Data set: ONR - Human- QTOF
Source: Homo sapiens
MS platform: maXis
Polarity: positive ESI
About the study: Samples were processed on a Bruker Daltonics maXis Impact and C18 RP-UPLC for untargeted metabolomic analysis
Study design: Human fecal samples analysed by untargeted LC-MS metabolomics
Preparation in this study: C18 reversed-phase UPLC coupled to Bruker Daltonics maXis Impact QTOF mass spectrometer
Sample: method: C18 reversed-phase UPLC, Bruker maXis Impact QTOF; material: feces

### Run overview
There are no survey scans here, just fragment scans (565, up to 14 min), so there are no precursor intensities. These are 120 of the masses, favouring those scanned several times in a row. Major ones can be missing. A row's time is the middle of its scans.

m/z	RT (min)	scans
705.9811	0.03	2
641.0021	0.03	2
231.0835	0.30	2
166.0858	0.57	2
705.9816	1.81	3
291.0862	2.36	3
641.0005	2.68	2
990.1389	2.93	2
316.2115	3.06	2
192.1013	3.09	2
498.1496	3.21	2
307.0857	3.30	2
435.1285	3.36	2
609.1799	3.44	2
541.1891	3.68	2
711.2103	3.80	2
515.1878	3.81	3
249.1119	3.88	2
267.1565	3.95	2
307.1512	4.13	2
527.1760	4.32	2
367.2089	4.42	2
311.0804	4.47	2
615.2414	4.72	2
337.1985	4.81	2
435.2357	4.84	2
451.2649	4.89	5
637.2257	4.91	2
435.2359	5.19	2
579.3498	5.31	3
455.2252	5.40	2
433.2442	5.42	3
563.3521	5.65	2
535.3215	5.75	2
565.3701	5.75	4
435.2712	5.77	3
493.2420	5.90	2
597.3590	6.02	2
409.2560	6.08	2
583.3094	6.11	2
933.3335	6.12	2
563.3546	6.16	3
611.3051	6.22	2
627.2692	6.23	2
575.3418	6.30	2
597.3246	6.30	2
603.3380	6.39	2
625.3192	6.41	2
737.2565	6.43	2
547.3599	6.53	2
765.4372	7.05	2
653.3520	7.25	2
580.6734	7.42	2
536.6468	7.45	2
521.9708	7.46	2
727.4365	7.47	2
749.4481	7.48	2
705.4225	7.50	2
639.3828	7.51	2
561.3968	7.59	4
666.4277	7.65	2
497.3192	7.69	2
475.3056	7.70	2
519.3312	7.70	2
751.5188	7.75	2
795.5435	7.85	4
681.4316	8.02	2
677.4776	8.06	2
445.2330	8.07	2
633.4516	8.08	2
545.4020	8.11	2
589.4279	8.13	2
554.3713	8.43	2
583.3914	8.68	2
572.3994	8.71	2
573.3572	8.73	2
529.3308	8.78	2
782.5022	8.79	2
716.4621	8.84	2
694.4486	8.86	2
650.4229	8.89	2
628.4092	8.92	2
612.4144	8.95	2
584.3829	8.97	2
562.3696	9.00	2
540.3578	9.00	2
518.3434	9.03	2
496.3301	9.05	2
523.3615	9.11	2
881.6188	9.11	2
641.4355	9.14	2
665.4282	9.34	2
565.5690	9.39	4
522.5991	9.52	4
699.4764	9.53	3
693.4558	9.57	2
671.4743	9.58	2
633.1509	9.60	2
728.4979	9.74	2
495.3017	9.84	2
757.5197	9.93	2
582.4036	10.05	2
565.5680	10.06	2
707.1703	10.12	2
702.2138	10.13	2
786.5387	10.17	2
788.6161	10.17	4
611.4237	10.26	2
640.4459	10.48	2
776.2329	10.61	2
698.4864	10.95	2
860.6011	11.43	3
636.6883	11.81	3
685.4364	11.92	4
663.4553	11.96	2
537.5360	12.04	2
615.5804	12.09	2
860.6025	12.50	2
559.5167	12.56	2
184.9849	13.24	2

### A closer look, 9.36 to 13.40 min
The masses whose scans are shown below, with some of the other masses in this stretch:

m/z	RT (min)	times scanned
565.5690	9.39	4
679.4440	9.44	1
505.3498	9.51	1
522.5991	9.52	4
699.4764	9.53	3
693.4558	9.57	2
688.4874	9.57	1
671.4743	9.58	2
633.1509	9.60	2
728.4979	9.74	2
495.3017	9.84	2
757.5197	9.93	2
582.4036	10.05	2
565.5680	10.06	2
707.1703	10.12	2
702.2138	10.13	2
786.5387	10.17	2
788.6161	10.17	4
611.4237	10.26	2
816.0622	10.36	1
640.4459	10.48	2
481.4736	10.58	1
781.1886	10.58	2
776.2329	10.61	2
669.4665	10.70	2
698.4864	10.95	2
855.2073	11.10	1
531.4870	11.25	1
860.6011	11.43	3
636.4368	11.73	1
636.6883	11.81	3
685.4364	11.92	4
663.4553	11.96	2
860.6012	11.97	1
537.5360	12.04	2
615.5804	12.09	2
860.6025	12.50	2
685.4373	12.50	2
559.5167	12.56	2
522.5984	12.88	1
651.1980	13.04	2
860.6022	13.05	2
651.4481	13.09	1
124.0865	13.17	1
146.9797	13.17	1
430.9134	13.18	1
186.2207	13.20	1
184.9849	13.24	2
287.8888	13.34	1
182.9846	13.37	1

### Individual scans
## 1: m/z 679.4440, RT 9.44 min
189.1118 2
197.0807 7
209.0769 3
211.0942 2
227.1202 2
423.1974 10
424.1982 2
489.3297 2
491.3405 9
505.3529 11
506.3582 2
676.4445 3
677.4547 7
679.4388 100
Ion formula probably C36H64NaO10+.
Peak assignments:
189.1118: C9H17O4+
197.0807: C10H13O4+
209.0769: C9H14NaO4+
211.0942: C9H16NaO4+
423.1974: C20H32NaO8+
491.3405: C29H47O6+
679.4388: C36H64NaO10+ (precursor)

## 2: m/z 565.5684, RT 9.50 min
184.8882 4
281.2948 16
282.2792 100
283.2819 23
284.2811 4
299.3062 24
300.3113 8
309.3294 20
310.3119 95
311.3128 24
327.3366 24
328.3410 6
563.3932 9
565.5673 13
[M+H]+ of C36H72N2O2; probably N-[2-(hexadecanoylamino)ethyl]octadecanamide, CCCCCCCCCCCCCCCCCC(=O)NCCNC(=O)CCCCCCCCCCCCCCC or a near isomer. Confidence 0.73. Likely class: Fatty Acyls.
Peak assignments:
281.2948: C18H37N2+
282.2792: C18H36NO+
299.3062: C18H39N2O+
310.3119: C20H40NO+
327.3366: C20H43N2O+
565.5673: C36H73N2O2+ (precursor)

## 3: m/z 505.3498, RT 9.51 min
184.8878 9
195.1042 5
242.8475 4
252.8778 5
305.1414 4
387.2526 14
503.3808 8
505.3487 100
Ion formula probably C28H50NaO6+. A better scan would help confirm this.

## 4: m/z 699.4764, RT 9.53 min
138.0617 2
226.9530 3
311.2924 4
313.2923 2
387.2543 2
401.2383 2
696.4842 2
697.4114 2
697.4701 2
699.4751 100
Ion formula probably C40H68NaO8+. A better scan would help confirm this.

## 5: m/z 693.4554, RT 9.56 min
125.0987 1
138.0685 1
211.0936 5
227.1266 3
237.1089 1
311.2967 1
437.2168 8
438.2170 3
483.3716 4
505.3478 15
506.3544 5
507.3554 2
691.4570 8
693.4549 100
Ion formula probably C37H66NaO10+.
Peak assignments:
211.0936: C9H16NaO4+
237.1089: C11H18NaO4+
311.2967: C20H39O2+
437.2168: C21H34NaO8+
483.3716: C28H51O6+
505.3478: C28H50NaO6+
693.4549: C37H66NaO10+ (precursor)

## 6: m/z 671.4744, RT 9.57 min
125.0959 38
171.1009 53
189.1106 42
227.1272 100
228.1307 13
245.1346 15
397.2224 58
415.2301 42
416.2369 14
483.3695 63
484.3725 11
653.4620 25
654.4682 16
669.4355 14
Ion formula probably C37H67O10+.
Peak assignments:
125.0959: C8H13O+
171.1009: C9H15O3+
227.1272: C12H19O4+
397.2224: C21H33O7+
415.2301: C21H35O8+
483.3695: C28H51O6+
653.4620: C37H65O9+ (H2O lost)
654.4682: C37H66O9+•

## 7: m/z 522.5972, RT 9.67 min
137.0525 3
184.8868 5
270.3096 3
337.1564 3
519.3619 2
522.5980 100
Ion formula probably C36H76N+.

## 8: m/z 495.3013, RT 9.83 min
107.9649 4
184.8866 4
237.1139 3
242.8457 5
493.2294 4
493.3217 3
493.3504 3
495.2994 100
Composition C29H45NaO3P+; not identified further. This ion alone may not settle the call.

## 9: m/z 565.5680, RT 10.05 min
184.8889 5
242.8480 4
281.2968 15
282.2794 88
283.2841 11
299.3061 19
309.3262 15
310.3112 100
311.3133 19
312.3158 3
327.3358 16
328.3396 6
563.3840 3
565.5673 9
[M+H]+ of C36H72N2O2; probably N-[2-(hexadecanoylamino)ethyl]octadecanamide, CCCCCCCCCCCCCCCCCC(=O)NCCNC(=O)CCCCCCCCCCCCCCC or a near isomer. Confidence 0.73. Likely class: Fatty Acyls.
Peak assignments:
281.2968: C18H37N2+
282.2794: C18H36NO+
299.3061: C18H39N2O+
309.3262: C20H41N2+
310.3112: C20H40NO+
327.3358: C20H43N2O+
565.5673: C36H73N2O2+ (precursor)

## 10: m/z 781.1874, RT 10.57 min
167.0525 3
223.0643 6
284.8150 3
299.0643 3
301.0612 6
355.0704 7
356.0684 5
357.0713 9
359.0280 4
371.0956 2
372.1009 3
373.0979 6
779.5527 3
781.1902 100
Reads as siloxane background ion. A better scan would help confirm this. Confidence 0.93.

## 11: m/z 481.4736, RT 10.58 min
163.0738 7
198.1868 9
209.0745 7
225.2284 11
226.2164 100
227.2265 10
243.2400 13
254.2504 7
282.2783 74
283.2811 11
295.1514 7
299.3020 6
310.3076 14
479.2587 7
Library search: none. Ranked ion formulas (unconfirmed): C30H61N2O2+ 0.30.

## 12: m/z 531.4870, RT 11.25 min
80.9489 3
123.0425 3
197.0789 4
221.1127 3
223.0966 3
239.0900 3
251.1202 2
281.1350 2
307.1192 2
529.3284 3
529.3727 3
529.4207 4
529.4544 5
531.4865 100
Composition C32H64N2NaO2+; not identified further. This ion alone may not settle the call.

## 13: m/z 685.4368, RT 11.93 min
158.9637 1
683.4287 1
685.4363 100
Composition C42H63NaO4P+; not identified further. This ion alone may not settle the call.

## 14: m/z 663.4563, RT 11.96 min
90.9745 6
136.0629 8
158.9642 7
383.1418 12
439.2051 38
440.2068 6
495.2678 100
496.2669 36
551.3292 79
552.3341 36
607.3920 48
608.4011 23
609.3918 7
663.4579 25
[M+H]+, C42H63O4P, CC(C)(C)c1ccc(OP(=O)(Oc2ccc(C(C)(C)C)cc2C(C)(C)C)Oc2ccc(C(C)(C)C)cc2C(C)(C)C)c(C(C)(C)C)c1, Tris(2,4-di-tert-butylphenyl)phosphate [level 2].
Peak assignments:
383.1418: C22H24O4P+
439.2051: C26H32O4P+
495.2678: C30H40O4P+
551.3292: C34H48O4P+
607.3920: C38H56O4P+ (C4H8 lost)
608.4011: C38H57O4P+•
663.4579: C42H64O4P+ (precursor)

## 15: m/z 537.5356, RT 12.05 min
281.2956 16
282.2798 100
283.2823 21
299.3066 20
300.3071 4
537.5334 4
Tentatively N-[2-(hexadecanoylamino)ethyl]hexadecanamide, CCCCCCCCCCCCCCCC(=O)NCCNC(=O)CCCCCCCCCCCCCCC or a related isomer (C34H68N2O2, [M+H]+). Confidence 0.68. Likely class: Fatty Acyls.
Peak assignments:
281.2956: C18H37N2+
282.2798: C18H36NO+
299.3066: C18H39N2O+
537.5334: C34H69N2O2+ (precursor)

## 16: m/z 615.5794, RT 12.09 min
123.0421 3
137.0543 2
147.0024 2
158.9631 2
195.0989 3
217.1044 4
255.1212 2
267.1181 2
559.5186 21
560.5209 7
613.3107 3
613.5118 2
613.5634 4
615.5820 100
Reads as inorganic or metal-containing ion. A better scan would help confirm this. Confidence 0.72.

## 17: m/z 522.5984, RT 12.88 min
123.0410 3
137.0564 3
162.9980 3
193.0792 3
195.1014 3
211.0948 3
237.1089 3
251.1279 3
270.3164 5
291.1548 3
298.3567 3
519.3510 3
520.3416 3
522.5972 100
Ion formula probably C36H76N+.

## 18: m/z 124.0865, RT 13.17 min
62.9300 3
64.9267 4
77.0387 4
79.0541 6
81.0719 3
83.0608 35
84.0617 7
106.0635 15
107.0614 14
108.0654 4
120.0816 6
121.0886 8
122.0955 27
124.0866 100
Composition C6H10N3+; not identified further.

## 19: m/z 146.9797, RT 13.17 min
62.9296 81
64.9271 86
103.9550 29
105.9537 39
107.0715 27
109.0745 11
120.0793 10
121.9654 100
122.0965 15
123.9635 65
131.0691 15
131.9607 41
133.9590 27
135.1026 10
Reads as inorganic or metal-containing ion. Confidence 0.80.

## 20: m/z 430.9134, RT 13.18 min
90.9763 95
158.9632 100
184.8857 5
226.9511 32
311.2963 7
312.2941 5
Reads as salt cluster ion. Confidence 0.80.

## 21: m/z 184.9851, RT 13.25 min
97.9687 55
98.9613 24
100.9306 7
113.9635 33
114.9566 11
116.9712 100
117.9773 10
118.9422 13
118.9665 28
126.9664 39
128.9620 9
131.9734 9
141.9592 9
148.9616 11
Reads as inorganic or metal-containing ion. Confidence 0.80.

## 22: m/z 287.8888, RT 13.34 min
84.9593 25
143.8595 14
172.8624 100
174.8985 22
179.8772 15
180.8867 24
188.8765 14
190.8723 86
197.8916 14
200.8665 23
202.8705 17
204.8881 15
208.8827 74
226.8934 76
Reads as inorganic or metal-containing ion. Confidence 0.80.

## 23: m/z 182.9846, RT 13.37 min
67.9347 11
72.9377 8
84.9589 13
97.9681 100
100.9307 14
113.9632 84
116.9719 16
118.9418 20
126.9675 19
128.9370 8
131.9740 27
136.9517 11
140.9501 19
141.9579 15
Reads as inorganic or metal-containing ion. Confidence 0.80.

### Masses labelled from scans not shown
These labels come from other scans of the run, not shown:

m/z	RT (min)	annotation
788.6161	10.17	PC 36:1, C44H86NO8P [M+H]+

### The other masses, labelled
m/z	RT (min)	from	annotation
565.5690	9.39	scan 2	likely N-[2-(hexadecanoylamino)ethyl]octadecanamide or an isomer, C36H72N2O2 [M+H]+, usually a lab contaminant
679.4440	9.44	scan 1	tentatively C36H64NaO10+
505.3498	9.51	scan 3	tentatively C28H50NaO6+
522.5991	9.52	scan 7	tentatively C36H76N+
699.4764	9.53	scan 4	tentatively C40H68NaO8+
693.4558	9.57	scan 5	tentatively C37H66NaO10+
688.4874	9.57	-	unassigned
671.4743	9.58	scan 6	tentatively C37H67O10+
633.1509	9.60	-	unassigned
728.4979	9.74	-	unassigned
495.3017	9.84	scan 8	probably C29H45NaO3P+
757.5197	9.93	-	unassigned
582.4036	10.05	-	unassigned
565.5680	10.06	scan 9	likely N-[2-(hexadecanoylamino)ethyl]octadecanamide or an isomer, C36H72N2O2 [M+H]+, usually a lab contaminant
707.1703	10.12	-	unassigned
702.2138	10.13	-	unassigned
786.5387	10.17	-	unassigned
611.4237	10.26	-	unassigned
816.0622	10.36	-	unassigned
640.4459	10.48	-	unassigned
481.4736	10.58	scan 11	unassigned
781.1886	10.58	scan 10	probably a siloxane background ion
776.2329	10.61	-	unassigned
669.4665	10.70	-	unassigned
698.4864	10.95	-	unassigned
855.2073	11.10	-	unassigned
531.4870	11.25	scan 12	probably C32H64N2NaO2+
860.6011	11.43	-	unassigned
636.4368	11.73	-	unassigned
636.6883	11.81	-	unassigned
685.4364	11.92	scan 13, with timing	probably [M+Na]+ of the molecule that gives 663.4553 (putatively Tris(2,4-di-tert-butylphenyl)phosphate), usually a lab contaminant
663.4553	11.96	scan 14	putatively Tris(2,4-di-tert-butylphenyl)phosphate, C42H63O4P [M+H]+, usually a lab contaminant
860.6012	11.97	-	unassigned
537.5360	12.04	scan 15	tentatively N-[2-(hexadecanoylamino)ethyl]hexadecanamide or an isomer, C34H68N2O2 [M+H]+, usually a lab contaminant
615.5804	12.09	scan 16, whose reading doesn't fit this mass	unassigned
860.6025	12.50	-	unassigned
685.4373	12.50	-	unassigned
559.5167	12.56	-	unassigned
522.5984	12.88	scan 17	tentatively C36H76N+
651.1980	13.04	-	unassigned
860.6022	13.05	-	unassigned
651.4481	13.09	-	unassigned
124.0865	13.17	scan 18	probably C6H10N3+
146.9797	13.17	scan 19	probably an inorganic or metal-containing ion
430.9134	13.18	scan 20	probably a salt cluster ion
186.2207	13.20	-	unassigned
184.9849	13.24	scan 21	probably an inorganic or metal-containing ion
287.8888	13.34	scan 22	probably an inorganic or metal-containing ion
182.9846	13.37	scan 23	probably an inorganic or metal-containing ion

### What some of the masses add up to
- At 11.96 min, 2 masses probably come from one molecule, putatively Tris(2,4-di-tert-butylphenyl)phosphate (C42H63O4P), usually a lab contaminant: 663.4553 [M+H]+ and 685.4364 [M+Na]+.